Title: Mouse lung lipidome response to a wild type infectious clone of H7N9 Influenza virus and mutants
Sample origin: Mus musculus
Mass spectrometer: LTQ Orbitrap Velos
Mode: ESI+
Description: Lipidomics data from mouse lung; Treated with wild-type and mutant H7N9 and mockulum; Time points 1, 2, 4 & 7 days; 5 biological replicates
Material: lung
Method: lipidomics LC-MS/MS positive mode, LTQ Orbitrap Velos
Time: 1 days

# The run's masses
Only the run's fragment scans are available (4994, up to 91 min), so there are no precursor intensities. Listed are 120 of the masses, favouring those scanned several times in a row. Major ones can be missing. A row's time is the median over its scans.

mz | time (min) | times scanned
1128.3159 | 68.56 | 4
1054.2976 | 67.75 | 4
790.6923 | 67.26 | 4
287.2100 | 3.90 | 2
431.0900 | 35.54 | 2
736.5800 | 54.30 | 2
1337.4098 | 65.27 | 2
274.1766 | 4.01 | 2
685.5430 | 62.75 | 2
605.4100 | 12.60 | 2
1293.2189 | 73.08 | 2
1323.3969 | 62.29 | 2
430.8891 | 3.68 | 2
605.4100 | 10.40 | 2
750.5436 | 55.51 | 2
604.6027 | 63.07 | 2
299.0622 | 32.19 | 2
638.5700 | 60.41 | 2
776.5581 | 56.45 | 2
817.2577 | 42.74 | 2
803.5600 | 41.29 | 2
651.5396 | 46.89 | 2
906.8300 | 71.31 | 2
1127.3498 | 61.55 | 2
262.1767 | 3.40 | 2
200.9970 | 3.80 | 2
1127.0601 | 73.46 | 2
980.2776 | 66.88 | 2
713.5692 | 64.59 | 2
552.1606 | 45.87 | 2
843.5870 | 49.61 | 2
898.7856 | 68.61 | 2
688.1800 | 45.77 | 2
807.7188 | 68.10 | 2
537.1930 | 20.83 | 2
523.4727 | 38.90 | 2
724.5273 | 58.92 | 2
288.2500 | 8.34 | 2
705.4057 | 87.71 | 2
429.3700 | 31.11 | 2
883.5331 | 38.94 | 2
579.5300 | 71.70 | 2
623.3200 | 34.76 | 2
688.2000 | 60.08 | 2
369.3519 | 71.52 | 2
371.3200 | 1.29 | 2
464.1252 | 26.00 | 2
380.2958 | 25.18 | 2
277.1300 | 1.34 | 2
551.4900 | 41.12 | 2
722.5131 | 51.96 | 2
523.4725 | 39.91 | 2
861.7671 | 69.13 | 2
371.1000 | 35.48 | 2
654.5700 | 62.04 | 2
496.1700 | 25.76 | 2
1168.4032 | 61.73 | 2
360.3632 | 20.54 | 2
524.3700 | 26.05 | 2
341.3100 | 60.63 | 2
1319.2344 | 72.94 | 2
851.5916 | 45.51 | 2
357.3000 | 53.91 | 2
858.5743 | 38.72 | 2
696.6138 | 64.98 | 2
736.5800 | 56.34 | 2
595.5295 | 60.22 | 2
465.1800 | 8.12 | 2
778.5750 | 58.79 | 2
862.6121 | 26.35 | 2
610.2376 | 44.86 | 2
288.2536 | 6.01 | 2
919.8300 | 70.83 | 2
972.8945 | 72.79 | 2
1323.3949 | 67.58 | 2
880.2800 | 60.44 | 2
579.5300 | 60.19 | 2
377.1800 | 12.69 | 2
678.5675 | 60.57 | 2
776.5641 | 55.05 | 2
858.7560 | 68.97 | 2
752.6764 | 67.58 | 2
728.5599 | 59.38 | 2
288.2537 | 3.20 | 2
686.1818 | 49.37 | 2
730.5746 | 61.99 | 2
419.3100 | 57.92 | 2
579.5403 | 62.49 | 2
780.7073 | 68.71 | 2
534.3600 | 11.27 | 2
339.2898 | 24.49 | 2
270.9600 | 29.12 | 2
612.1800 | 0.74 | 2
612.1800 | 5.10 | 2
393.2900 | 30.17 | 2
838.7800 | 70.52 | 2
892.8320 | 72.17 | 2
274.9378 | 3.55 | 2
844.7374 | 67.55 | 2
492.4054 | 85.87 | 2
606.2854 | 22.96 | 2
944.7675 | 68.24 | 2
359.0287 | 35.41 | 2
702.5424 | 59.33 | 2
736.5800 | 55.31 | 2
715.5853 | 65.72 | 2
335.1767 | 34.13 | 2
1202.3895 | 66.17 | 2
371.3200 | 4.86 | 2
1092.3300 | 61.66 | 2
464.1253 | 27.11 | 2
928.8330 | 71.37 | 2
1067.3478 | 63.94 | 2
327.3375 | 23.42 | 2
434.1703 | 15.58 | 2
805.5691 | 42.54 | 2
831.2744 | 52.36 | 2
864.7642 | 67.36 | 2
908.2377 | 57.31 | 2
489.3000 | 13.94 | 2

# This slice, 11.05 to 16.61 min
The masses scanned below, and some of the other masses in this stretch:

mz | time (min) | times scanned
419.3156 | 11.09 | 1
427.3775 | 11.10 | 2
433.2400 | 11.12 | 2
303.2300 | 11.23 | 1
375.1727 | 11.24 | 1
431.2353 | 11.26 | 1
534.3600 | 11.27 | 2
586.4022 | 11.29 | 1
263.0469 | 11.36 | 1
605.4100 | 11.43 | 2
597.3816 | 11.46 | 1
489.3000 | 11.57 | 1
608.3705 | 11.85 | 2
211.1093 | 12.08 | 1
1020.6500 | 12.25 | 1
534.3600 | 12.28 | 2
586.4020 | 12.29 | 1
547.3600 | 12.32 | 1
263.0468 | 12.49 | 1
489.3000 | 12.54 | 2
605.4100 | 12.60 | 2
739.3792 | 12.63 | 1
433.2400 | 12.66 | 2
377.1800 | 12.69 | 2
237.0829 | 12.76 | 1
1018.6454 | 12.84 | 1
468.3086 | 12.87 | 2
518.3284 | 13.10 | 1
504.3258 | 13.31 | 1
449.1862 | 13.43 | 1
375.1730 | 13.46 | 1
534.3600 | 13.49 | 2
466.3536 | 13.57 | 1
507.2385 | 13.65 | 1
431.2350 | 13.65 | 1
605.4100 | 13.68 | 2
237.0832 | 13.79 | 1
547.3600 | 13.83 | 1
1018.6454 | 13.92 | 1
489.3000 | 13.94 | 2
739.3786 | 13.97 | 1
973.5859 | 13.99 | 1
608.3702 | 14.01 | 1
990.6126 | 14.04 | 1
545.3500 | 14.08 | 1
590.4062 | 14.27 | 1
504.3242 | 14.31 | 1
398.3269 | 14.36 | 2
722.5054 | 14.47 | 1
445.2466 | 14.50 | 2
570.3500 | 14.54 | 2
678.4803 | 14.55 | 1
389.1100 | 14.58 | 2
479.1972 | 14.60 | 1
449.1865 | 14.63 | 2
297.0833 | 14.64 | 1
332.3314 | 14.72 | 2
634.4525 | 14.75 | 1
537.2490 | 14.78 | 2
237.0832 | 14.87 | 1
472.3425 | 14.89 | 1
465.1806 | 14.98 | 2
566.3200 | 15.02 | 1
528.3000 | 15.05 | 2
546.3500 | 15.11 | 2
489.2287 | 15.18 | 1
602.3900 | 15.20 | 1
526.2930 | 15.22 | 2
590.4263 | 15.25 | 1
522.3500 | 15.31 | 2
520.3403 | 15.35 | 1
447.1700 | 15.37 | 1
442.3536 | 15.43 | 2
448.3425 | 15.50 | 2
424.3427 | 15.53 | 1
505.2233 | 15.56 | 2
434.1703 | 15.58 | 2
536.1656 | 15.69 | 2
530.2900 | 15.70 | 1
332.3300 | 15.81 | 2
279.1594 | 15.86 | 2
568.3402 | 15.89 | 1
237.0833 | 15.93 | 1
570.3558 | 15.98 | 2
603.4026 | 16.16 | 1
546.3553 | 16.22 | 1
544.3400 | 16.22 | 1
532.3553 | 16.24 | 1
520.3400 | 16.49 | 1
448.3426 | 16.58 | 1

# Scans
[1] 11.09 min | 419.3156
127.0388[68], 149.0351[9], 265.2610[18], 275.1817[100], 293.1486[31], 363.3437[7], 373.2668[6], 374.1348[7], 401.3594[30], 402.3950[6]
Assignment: Best ion formula, uncertain: C26H43O4+. Much of the strong signal is not assigned to this ion.

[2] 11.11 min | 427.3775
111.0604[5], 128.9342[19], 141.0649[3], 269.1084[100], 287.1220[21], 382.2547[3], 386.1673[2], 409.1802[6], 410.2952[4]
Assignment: Composition C26H51O4+; not identified further. This scan alone may not settle the call. Much of the strong signal is not assigned to this ion.

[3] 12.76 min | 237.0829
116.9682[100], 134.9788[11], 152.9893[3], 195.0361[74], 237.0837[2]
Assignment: Likely inorganic or metal-containing ion. Confidence 0.93.

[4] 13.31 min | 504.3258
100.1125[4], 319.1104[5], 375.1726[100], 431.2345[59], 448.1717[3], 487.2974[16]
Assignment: Fragments: 487.2974 C29H44O4P+, 431.2345 C25H36O4P+, 375.1726 C21H28O4P+. Best ion formula, uncertain: C29H47NO4P+. Confidence 0.59.
Structure candidates for C29H43O4P [M+NH4]+, most likely first: CC(C)(C)c1cc2c(c(C(C)(C)C)c1)OP(=O)(O)Oc1c(cc(C(C)(C)C)cc1C(C)(C)C)C2, p=0.29; not listed, p=0.71

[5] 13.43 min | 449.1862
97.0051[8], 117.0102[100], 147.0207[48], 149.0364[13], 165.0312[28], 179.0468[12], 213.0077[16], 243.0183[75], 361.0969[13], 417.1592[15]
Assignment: Fragment formulas: 243.0183 C6H13O6P2+, 147.0207 C5H8O3P+. Best ion formula, uncertain: C20H35O7P2+. Confidence 0.58.

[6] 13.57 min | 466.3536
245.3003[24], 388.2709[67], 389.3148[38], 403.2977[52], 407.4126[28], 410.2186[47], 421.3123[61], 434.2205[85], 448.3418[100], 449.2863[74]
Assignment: Best ion formula, uncertain: C27H48NO5+.

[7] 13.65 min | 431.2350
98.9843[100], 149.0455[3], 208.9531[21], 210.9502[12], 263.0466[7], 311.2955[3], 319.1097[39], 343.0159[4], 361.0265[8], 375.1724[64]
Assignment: Ranked ion formulas (unconfirmed): C25H36O4P+, score 0.26. Neutral losses: C4H8 to 375.1724.

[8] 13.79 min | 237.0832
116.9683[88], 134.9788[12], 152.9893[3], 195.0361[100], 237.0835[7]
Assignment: Likely inorganic or metal-containing ion. Confidence 0.93.

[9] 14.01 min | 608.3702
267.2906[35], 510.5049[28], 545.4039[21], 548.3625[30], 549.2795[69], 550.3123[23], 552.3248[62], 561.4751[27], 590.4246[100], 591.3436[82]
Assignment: Neutral losses: NH3 to 591.3436.

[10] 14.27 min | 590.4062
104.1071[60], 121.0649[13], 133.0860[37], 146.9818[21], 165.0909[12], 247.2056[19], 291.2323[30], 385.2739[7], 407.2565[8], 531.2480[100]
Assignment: By mass alone: 133.0860 C6H13O3+, 121.0649 C8H9O+, 104.1071 C5H14NO+.

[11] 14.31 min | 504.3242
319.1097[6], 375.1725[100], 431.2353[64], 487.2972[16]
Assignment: Best ion formula, uncertain: C29H47NO4P+. Confidence 0.59.
Structure candidates for C29H43O4P [M+NH4]+, most likely first: CC(C)(C)c1cc2c(c(C(C)(C)C)c1)OP(=O)(O)Oc1c(cc(C(C)(C)C)cc1C(C)(C)C)C2, p=0.29; not listed, p=0.71

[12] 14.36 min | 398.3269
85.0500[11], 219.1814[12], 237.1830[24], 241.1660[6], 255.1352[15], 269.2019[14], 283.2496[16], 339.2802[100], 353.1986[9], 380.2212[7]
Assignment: Composition C23H44NO4+; not identified further. This scan alone may not settle the call.

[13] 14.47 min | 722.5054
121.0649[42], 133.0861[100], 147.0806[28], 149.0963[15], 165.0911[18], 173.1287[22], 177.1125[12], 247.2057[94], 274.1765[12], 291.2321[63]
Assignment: Fragments: 291.2321 C19H31O2+, 247.2057 C17H27O+, 133.0861 C6H13O3+, 121.0649 C8H9O+. Tentatively CCCCCCCCCc1ccc(OCCOCCOCCOCCOCCOCCOCCOCCOCCOCCOCCO)cc1 or a related isomer (C37H68O12, [M+NH4]+). Confidence 0.52.
Structure candidates for C37H68O12 [M+NH4]+, most likely first: CCCCCCCCCc1ccc(OCCOCCOCCOCCOCCOCCOCCOCCOCCOCCOCCO)cc1, p=0.22; CCCCCCC(C)(C)c1ccc(OCCOCCOCCOCCOCCOCCOCCOCCOCCOCCOCCO)cc1, p=0.05; CCC(C)CCC(CC)c1ccc(OCCOCCOCCOCCOCCOCCOCCOCCOCCOCCOCCO)cc1, p=0.05; CCCCCC(C)(CC)c1ccc(OCCOCCOCCOCCOCCOCCOCCOCCOCCOCCOCCO)cc1, p=0.04; not listed, p=0.64

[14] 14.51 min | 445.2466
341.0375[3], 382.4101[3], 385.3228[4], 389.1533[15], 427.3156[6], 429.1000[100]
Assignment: Likely siloxane background ion. This scan alone may not settle the call. Confidence 0.90.

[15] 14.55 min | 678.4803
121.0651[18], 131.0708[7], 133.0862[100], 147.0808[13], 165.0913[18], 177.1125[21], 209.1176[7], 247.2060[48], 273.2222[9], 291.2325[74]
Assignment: Assigned ions: 291.2325 C19H31O2+, 247.2060 C17H27O+, 177.1125 C8H17O4+, 165.0913 C10H13O2+, 133.0862 C6H13O3+, 121.0651 C8H9O+. Tentatively CCCCCCCCCc1ccc(OCCOCCOCCOCCOCCOCCOCCOCCOCCOCCO)cc1 or a related isomer (C35H64O11, [M+NH4]+). Confidence 0.53.
Structure candidates for C35H64O11 [M+NH4]+, most likely first: CCCCCCCCCc1ccc(OCCOCCOCCOCCOCCOCCOCCOCCOCCOCCO)cc1, p=0.18; CC(C)CC(C)CC(C)c1ccc(OCCOCCOCCOCCOCCOCCOCCOCCOCCOCCO)cc1, p=0.06; CCC(C)CCC(CC)c1ccc(OCCOCCOCCOCCOCCOCCOCCOCCOCCOCCO)cc1, p=0.06; CCCCCCC(C)(C)c1ccc(OCCOCCOCCOCCOCCOCCOCCOCCOCCOCCO)cc1, p=0.04; CC(C)CCCCCCc1ccc(OCCOCCOCCOCCOCCOCCOCCOCCOCCOCCO)cc1, p=0.03; not listed, p=0.63

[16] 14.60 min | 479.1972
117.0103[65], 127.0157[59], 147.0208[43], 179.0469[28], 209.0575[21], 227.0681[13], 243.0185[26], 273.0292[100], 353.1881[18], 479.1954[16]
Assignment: Ion C21H37O8P2+, likely [M+H]+ of C21H36O8P2; structure open. Confidence 0.81.
Structure candidates for C21H36O8P2 [M+H]+, most likely first: COP(=O)(OC)OCC1(CO)COP(Oc2ccc(C(C)(C)C)cc2C(C)(C)C)OC1 (in silico), p=0.13; not listed, p=0.87

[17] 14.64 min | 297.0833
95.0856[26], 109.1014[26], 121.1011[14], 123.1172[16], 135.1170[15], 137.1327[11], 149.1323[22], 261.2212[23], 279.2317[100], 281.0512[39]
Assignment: Likely siloxane background ion. This scan alone may not settle the call. Confidence 0.93.

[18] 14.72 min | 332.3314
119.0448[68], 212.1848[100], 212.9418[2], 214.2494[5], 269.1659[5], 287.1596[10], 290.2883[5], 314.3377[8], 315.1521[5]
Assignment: Composition C23H42N+; not identified further. This scan alone may not settle the call. Much of the strong signal is not assigned to this ion.

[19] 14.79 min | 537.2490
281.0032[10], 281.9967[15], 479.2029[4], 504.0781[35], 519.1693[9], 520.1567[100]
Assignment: Likely siloxane background ion. This scan alone may not settle the call. Confidence 0.93.

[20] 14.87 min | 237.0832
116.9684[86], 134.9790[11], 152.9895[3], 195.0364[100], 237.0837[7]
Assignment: Likely inorganic or metal-containing ion. Confidence 0.93.

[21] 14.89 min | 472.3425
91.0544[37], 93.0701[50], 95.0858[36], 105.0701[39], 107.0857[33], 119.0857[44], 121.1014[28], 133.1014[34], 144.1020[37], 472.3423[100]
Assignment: Assigned product ions: 119.0857 C9H11+, 105.0701 C8H9+, 93.0701 C7H9+. Composition C29H46NO4+; not identified further. Confidence 0.98.

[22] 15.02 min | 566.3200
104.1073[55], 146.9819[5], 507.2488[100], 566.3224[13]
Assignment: Fragments: 507.2488 C25H41NaO7P+, 104.1073 C5H14NO+. Likely the lipid LPC 20:4 (C28H50NO7P, [M+Na]+). Confidence 0.89.

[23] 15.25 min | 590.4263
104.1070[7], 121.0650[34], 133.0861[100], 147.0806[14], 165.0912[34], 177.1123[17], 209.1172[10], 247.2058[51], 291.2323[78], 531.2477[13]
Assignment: Assigned ions: 291.2323 C19H31O2+, 247.2058 C17H27O+, 165.0912 C10H13O2+, 121.0650 C8H9O+. Tentatively CCCCCCCCCc1ccc(OCCOCCOCCOCCOCCOCCOCCOCCO)cc1 or a related isomer (C31H56O9, [M+NH4]+). Confidence 0.52. Likely class: Phenol ethers.
Structure candidates for C31H56O9 [M+NH4]+, most likely first: CCCCCCCCCc1ccc(OCCOCCOCCOCCOCCOCCOCCOCCO)cc1, p=0.24; CCCCCCC(C)(C)c1ccc(OCCOCCOCCOCCOCCOCCOCCOCCO)cc1, p=0.08; CCCCC(CCCC)c1ccc(OCCOCCOCCOCCOCCOCCOCCOCCO)cc1, p=0.04; CCC(C)CCC(CC)c1ccc(OCCOCCOCCOCCOCCOCCOCCOCCO)cc1, p=0.04; not listed, p=0.60

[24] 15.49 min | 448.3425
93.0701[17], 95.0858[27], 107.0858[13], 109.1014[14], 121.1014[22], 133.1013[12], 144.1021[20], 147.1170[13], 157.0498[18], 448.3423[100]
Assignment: Fragment formulas: 157.0498 C7H9O4+, 144.1021 C7H14NO2+, 121.1014 C9H13+, 95.0858 C7H11+. Composition C27H46NO4+; not identified further. Confidence 0.91.

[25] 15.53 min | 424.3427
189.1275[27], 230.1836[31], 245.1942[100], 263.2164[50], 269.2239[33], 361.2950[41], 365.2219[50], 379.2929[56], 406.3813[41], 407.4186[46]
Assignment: Not annotated.

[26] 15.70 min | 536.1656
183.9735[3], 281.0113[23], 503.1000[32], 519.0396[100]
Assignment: Likely siloxane background ion. This scan alone may not settle the call. Confidence 0.93.

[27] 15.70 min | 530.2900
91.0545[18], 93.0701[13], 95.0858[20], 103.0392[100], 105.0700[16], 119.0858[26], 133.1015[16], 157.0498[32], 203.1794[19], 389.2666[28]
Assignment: Fragments: 157.0498 C7H9O4+, 119.0858 C9H11+, 103.0392 C4H7O3+. Ion C26H45NO8P+, likely [M+H]+ of C26H44NO8P; structure open. Confidence 0.97.
Structure candidates for C26H44NO8P [M+H]+, most likely first: CCCCCC=CCC=CCC=CCC=CCCCC(=O)OCC(COP(=O)(O)OCCN)OC=O (in silico), p=0.07; CCCCCC=CCC=CCC=CCC=CCCCC(=O)OC(COC=O)COP(=O)(O)OCCN (in silico), p=0.06; not listed, p=0.87

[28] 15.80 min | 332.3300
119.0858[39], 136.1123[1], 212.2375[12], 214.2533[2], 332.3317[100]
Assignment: Assigned ions: 214.2533 C14H32N+, 212.2375 C14H30N+, 119.0858 C9H11+. Tentatively dodecyl-[(4-ethylphenyl)methyl]-dimethylazanium, CCCCCCCCCCCC[N+](C)(C)Cc1ccc(CC)cc1 or a related isomer (C23H42N, [M]+). Confidence 0.52. Likely class: Benzene and substituted derivatives.
Structure candidates for C23H42N [M]+, most likely first: dodecyl-[(4-ethylphenyl)methyl]-dimethylazanium, CCCCCCCCCCCC[N+](C)(C)Cc1ccc(CC)cc1, p=0.42; not listed, p=0.58

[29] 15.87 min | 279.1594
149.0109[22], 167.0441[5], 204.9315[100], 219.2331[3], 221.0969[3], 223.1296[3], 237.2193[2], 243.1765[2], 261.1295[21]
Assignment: Composition C16H23O4+; not identified further. This scan alone may not settle the call. Much of the strong signal is not assigned to this ion.

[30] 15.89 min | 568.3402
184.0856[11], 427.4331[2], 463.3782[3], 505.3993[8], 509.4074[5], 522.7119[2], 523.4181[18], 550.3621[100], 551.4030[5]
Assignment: Best ion formula, uncertain: C28H52NNaO7P+. Another ion of the same compound would help confirm this. Much of the strong signal is not assigned to this ion.

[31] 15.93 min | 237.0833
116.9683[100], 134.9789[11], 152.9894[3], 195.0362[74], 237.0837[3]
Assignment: Likely inorganic or metal-containing ion. Confidence 0.93.

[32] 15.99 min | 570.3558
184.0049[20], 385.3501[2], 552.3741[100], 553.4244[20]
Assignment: Composition C30H53NO7P+; not identified further. This scan alone may not settle the call. Much of the strong signal is not assigned to this ion.

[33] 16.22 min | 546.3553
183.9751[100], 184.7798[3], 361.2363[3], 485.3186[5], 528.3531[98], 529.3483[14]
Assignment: Composition C28H53NO7P+; not identified further. This scan alone may not settle the call.

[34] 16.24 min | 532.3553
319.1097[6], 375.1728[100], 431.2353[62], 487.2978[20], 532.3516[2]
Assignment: Ranked ion formulas (unconfirmed): C31H51NO4P+, score 0.44. Neutral losses: C2H7N to 487.2978.

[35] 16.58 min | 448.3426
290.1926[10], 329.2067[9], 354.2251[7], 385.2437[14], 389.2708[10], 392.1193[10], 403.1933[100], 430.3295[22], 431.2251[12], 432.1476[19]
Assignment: Best ion formula, uncertain: C27H46NO4+. Much of the strong signal is not assigned to this ion.

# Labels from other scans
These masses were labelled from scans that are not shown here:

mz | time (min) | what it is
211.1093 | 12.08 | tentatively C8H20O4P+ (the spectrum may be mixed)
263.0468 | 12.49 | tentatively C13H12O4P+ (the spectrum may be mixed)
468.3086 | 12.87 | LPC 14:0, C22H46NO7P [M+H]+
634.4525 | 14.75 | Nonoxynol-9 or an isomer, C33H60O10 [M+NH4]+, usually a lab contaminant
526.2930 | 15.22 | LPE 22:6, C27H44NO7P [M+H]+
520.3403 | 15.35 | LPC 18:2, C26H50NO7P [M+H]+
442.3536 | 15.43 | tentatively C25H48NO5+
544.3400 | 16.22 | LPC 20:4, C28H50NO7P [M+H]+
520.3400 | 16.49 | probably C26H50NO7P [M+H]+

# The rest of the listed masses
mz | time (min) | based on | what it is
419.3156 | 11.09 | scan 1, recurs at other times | tentatively C26H43O4+ (the spectrum may be mixed) (perhaps background, or a peak's tail)
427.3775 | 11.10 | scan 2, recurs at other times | probably C26H51O4+ (the spectrum may be mixed) (perhaps background, or a peak's tail)
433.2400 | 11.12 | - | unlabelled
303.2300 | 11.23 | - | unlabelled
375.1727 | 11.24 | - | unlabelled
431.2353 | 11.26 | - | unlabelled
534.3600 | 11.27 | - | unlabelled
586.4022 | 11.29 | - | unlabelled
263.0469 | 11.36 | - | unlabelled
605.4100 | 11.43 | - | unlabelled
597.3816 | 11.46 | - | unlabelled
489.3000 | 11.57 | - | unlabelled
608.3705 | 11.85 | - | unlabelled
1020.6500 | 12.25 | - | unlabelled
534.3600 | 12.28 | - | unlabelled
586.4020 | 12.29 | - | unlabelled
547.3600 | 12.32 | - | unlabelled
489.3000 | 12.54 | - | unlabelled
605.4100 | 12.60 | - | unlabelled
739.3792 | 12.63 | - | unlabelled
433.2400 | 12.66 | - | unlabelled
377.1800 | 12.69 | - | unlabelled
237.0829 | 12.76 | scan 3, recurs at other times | probably an inorganic or metal-containing ion (perhaps background, or a peak's tail)
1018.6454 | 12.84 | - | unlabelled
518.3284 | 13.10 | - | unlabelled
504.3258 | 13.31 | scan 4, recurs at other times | tentatively C29H47NO4P+ (perhaps background, or a peak's tail)
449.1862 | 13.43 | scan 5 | tentatively C20H35O7P2+
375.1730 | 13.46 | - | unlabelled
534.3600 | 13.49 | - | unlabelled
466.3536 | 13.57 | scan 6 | tentatively C27H48NO5+
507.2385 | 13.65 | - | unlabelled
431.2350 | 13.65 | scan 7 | unlabelled
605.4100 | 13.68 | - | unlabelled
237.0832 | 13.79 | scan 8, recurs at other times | probably an inorganic or metal-containing ion (perhaps background, or a peak's tail)
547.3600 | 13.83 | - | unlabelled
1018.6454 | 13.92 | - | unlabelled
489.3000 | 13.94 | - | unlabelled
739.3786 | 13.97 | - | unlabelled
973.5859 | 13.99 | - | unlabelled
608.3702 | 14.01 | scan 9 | unlabelled
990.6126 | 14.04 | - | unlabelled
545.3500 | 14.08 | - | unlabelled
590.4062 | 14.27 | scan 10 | unlabelled
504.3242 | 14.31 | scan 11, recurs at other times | tentatively C29H47NO4P+ (perhaps background, or a peak's tail)
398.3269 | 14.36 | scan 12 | probably C23H44NO4+
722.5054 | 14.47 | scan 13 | tentatively CCCCCCCCCc1ccc(OCCOCCOCCOCCOCCOCCOCCOCCOCCOCCOCCO)cc1 or an isomer, C37H68O12 [M+NH4]+, usually a lab contaminant
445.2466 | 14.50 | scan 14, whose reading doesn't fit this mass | unlabelled
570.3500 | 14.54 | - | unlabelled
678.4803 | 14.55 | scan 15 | tentatively CCCCCCCCCc1ccc(OCCOCCOCCOCCOCCOCCOCCOCCOCCOCCO)cc1 or an isomer, C35H64O11 [M+NH4]+, usually a lab contaminant
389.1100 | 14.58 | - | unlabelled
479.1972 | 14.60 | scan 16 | probably C21H36O8P2 [M+H]+
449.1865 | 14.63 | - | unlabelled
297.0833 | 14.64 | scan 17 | probably a siloxane background ion
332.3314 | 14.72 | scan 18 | probably C23H42N+ (the spectrum may be mixed)
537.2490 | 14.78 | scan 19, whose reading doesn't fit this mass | unlabelled
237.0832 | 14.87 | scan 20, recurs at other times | probably an inorganic or metal-containing ion (perhaps background, or a peak's tail)
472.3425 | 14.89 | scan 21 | C29H46NO4+
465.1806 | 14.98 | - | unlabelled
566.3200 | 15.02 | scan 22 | likely LPC 20:4, C28H50NO7P [M+Na]+
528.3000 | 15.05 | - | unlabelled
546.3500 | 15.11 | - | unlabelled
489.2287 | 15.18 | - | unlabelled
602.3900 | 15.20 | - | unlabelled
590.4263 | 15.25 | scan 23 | tentatively CCCCCCCCCc1ccc(OCCOCCOCCOCCOCCOCCOCCOCCO)cc1 or an isomer, C31H56O9 [M+NH4]+, usually a lab contaminant
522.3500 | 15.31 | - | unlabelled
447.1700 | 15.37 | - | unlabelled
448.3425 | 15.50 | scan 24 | C27H46NO4+
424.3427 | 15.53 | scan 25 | unlabelled
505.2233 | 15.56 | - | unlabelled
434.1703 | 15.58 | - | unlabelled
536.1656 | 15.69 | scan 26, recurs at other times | probably a siloxane background ion (perhaps background, or a peak's tail)
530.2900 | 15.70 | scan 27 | probably C26H44NO8P [M+H]+
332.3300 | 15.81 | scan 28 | tentatively dodecyl-[(4-ethylphenyl)methyl]-dimethylazanium or an isomer, C23H42N [M]+, usually a lab contaminant
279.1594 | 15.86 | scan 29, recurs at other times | probably C16H23O4+ (the spectrum may be mixed) (perhaps background, or a peak's tail)
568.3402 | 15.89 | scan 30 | tentatively C28H52NNaO7P+ (the spectrum may be mixed)
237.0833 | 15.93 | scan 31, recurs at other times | probably an inorganic or metal-containing ion (perhaps background, or a peak's tail)
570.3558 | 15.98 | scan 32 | probably C30H53NO7P+ (the spectrum may be mixed)
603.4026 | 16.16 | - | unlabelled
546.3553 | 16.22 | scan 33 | probably C28H53NO7P+
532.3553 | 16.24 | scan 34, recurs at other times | unlabelled (perhaps background, or a peak's tail)
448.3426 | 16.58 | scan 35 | tentatively C27H46NO4+ (the spectrum may be mixed)